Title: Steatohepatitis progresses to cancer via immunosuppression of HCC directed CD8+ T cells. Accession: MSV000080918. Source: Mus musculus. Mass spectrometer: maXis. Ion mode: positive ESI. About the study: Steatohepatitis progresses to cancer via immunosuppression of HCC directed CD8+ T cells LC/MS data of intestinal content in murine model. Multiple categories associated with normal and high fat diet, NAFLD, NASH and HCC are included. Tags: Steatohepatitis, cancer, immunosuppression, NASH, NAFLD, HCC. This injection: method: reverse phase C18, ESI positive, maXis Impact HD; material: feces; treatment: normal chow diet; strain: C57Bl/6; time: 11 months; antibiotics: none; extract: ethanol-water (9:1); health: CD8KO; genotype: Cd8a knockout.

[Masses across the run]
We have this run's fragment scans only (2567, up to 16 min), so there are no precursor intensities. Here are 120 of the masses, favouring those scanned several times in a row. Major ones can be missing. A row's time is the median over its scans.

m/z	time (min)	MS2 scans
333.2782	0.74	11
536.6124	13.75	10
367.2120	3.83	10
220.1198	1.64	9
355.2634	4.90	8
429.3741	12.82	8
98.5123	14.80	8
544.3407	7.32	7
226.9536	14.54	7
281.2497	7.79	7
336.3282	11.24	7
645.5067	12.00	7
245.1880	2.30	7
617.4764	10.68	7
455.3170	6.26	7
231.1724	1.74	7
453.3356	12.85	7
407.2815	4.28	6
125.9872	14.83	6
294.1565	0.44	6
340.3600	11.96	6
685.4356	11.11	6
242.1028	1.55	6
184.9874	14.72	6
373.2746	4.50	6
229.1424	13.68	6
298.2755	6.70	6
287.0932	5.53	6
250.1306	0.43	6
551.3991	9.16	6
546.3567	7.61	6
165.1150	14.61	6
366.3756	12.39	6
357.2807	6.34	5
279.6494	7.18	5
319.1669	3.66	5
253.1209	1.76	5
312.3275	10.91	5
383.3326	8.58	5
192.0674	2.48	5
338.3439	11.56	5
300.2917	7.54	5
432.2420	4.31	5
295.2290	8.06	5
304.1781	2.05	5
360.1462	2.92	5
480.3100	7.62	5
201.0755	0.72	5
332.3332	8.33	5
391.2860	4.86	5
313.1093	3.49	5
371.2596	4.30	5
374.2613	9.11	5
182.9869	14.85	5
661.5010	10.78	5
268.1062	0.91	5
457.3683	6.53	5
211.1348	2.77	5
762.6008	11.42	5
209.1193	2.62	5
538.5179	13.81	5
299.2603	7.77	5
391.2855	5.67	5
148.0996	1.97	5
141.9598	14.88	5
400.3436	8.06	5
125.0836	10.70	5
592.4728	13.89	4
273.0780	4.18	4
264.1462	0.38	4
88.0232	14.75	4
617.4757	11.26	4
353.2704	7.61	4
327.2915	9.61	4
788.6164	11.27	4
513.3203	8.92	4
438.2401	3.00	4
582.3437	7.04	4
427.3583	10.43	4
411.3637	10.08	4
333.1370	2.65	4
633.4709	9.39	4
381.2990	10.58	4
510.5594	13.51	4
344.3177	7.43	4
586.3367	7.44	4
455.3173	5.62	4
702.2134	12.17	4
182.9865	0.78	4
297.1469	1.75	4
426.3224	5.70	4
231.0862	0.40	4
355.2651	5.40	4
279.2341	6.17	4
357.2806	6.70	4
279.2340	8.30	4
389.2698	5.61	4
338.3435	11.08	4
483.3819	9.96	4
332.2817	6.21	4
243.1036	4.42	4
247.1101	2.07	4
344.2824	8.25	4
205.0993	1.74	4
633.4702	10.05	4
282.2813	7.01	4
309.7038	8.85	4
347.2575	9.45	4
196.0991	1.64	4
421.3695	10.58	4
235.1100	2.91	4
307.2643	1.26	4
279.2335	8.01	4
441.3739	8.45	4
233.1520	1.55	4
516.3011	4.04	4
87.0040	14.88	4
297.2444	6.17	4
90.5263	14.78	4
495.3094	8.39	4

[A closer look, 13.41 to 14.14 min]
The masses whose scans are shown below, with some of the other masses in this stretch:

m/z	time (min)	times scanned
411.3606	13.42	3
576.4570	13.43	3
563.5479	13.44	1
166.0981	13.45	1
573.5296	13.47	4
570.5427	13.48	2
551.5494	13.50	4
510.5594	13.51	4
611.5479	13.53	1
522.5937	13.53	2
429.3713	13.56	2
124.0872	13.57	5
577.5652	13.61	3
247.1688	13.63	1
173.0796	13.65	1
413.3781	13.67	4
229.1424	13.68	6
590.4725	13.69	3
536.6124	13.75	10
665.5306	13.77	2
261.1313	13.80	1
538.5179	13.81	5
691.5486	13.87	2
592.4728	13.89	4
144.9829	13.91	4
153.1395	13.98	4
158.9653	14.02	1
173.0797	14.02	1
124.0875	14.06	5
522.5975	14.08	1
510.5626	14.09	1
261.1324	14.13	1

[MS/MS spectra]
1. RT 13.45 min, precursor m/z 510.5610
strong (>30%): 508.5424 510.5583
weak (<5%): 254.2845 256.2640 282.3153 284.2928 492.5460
Candidate ion formulas, none certain: C34H72NO+, score 0.44.

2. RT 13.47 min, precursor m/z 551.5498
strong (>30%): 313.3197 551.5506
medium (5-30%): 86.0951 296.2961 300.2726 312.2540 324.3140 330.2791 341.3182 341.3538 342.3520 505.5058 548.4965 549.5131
Neutral losses: C2H6O to 505.5058. Low-mass fragments fit 86.0951 C5H12N+. Candidate ion formulas, none certain: C35H71N2O2+, score 0.28.

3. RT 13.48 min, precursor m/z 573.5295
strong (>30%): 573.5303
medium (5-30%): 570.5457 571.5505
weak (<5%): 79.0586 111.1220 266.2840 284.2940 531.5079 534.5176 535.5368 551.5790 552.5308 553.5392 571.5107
Reads as inorganic or metal-containing ion. Confidence 0.80.

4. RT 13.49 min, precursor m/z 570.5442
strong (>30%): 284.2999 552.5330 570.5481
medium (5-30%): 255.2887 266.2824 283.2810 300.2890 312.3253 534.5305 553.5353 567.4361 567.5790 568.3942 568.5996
Neutral losses: H2O to 552.5330. Fragment formulas: 552.5330 C35H70NO3+, 534.5305 C35H68NO2+, 312.3253 C20H42NO+, 300.2890 C18H38NO2+. Tentatively the lipid Cer 35:0;O3 (C35H71NO4, [M+H]+).

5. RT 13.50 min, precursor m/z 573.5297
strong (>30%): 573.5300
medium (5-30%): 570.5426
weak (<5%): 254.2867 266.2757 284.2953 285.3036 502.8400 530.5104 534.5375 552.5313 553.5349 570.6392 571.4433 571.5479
Reads as inorganic or metal-containing ion. Confidence 0.80.

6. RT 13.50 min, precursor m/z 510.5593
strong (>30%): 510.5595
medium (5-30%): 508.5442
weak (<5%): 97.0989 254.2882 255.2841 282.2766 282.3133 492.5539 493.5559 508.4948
Candidate ion formulas, none certain: C34H72NO+, score 0.38.

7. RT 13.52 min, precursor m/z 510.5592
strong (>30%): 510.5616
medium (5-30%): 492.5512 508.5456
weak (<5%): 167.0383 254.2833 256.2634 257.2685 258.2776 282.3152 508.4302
Neutral losses: H2O to 492.5512. Assigned ions: 492.5512 C34H70N+, 282.3152 C19H40N+, 256.2634 C16H34NO+, 254.2833 C17H36N+. The ion is C34H72NO+.

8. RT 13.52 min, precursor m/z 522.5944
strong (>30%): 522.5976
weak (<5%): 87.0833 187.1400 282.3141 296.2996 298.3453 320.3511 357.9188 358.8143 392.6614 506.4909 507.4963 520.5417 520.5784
Tentative composition C36H76N+. A better scan would help confirm this.

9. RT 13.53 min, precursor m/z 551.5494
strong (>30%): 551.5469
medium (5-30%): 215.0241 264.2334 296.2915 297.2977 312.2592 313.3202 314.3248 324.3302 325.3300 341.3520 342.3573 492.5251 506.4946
Neutral losses: C2H7N to 506.4946.

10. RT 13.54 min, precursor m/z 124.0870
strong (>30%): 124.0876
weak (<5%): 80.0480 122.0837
The ion is C6H10N3+. A better scan would help confirm this.

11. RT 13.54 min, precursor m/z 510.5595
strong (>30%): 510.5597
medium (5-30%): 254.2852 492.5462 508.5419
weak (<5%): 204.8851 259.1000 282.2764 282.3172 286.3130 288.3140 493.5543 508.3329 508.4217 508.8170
Neutral losses: H2O to 492.5462. The ion is C34H72NO+. A better scan would help confirm this.

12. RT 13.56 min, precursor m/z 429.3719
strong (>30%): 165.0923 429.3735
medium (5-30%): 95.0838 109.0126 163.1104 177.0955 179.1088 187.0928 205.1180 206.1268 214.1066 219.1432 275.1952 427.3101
Assigned ions: 179.1088 C11H15O2+, 165.0923 C10H13O2+. Tentative composition C29H49O2+.

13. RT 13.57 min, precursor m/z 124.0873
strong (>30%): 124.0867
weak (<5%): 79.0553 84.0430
The ion is C6H10N3+. A better scan would help confirm this.

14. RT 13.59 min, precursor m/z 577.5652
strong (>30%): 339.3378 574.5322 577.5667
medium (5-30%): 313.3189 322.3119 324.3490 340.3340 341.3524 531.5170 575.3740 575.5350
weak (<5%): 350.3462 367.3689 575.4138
Tentative composition C37H73N2O2+. A better scan would help confirm this. Confidence 0.73.
Chance of each structure for C37H72N2O2 [M+H]+:
- CCCCCCC=CCCCCCCCC(=O)NCCCCCNC(=O)CCCCCCCCCCCCCCC (in silico) (0.13)
- none of these (0.87)

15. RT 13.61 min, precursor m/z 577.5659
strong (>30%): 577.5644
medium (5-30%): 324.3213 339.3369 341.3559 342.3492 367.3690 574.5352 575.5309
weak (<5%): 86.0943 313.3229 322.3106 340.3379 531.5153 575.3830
Tentative composition C37H73N2O2+. A better scan would help confirm this.

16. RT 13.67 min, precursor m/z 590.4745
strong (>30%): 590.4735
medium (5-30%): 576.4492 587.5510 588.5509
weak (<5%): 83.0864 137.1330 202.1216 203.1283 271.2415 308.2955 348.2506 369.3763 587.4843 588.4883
Tentative composition C34H65NNaO5+. A better scan would help confirm this.

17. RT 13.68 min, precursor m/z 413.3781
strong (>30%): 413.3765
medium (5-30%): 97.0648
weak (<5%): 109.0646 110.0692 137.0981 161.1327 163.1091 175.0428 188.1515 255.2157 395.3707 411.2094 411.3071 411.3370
Neutral losses: H2O to 395.3707. Assigned product ions: 137.0981 C9H13O+, 109.0646 C7H9O+, 97.0648 C6H9O+. Tentative composition C29H49O+.

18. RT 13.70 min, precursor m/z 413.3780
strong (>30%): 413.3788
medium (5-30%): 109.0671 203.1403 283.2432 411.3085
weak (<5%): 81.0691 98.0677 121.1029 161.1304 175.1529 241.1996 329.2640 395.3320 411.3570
Tentative composition C29H49O+. A better scan would help confirm this.

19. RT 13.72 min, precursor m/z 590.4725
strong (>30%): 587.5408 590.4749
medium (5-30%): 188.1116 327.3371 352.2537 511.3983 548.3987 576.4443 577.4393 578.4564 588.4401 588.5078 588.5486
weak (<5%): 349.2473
Tentative composition C34H65NNaO5+. A better scan would help confirm this.

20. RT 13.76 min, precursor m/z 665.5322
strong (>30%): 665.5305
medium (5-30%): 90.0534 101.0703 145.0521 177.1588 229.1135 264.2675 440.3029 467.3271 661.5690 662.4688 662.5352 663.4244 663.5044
Low-mass fragments fit 101.0703 C4H9N2O+.

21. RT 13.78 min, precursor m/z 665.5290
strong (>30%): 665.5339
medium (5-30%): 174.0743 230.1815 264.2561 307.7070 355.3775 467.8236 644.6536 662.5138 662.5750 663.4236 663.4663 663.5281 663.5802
Unassigned.

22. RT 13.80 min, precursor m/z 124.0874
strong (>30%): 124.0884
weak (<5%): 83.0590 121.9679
The ion is C6H10N3+. A better scan would help confirm this. Confidence 0.98.

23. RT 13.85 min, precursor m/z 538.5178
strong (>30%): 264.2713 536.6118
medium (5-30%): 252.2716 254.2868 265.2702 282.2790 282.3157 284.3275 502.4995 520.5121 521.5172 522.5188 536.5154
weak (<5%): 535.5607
Neutral losses: H2O to 520.5121. Fragments: 520.5121 C34H66NO2+, 282.2790 C18H36NO+, 264.2713 C18H34N+, 252.2716 C17H34N+. The ion is C34H68NO3+. Confidence 0.98. Class: Sphingolipids.

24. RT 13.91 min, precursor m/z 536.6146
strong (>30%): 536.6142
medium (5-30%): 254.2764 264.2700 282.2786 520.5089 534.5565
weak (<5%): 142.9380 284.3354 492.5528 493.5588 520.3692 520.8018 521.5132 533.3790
Assigned ions: 492.5528 C34H70N+, 284.3354 C19H42N+. Tentative composition C37H78N+.

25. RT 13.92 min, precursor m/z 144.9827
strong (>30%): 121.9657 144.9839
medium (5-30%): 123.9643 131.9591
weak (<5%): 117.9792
Reads as inorganic or metal-containing ion. Confidence 0.80.

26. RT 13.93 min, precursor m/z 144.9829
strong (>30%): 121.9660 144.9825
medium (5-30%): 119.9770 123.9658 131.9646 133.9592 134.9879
Tentative composition C5H2N2NaS+. A better scan would help confirm this. Some main peaks are unassigned, so the spectrum may be mixed.

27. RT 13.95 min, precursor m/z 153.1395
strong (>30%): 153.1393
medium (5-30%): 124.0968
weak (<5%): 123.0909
Tentative composition C9H17N2+. A better scan would help confirm this.

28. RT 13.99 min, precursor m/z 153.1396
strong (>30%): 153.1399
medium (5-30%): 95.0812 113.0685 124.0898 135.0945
The ion is C9H17N2+. A better scan would help confirm this.

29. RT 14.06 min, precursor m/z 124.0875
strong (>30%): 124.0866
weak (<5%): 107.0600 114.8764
Neutral losses: NH3 to 107.0600. The ion is C6H10N3+. A better scan would help confirm this.

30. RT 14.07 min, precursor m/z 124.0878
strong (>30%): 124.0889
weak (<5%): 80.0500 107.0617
Neutral losses: NH3 to 107.0617. Likely formula C6H9N3 ([M+H]+, ion C6H10N3+). A better scan would help confirm this. Confidence 0.83.
Chance of each structure for C6H9N3 [M+H]+:
- 2,5-dimethylpyrimidin-4-amine, Cc1ncc(C)c(N)n1 (0.11)
- 3,5-Dimethylpyrazin-2-amine, Cc1cnc(N)c(C)n1 (0.05)
- none of these (0.84)

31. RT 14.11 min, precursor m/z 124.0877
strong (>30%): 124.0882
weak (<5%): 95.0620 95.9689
Likely formula C6H9N3 ([M+H]+, ion C6H10N3+). A better scan would help confirm this. Confidence 0.86.
Chance of each structure for C6H9N3 [M+H]+:
- 3,3'-Iminobispropanenitrile, N#CCCNCCC#N (0.28)
- 2,3,3a,4-tetrahydro-1H-pyrazolo[4,3-c]pyridine, C1=NCC2CNNC2=C1 (0.04)
- 2,5-dimethylpyrimidin-4-amine, Cc1ncc(C)c(N)n1 (0.04)
- none of these (0.64)

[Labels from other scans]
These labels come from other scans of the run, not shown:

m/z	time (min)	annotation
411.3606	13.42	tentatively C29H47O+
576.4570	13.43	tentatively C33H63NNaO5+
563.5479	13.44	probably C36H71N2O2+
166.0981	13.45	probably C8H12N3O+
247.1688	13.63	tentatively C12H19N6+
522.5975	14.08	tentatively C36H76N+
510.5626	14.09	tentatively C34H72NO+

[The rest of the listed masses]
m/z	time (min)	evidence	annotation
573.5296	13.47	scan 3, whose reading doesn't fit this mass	unknown
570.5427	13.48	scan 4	tentatively Cer 35:0;O3, C35H71NO4 [M+H]+
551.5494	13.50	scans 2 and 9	unknown
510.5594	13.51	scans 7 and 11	probably C34H72NO+
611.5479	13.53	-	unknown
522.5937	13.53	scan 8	tentatively C36H76N+
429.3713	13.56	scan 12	tentatively C29H49O2+
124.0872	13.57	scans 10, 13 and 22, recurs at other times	probably C6H10N3+ (perhaps background, or a peak's tail)
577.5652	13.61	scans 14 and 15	tentatively C37H73N2O2+
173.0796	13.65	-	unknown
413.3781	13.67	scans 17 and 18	tentatively C29H49O+
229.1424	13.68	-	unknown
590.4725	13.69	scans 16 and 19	tentatively C34H65NNaO5+
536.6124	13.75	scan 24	tentatively C37H78N+
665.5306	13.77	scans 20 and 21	unknown
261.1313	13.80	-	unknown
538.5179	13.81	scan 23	C34H68NO3+
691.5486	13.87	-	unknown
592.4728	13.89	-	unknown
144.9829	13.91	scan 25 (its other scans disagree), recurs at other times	probably an inorganic or metal-containing ion (perhaps background, or a peak's tail)
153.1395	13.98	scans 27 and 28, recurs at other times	tentatively C9H17N2+ (perhaps background, or a peak's tail)
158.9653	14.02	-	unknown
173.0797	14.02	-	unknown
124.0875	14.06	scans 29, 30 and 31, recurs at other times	probably C6H9N3 [M+H]+ (perhaps background, or a peak's tail)
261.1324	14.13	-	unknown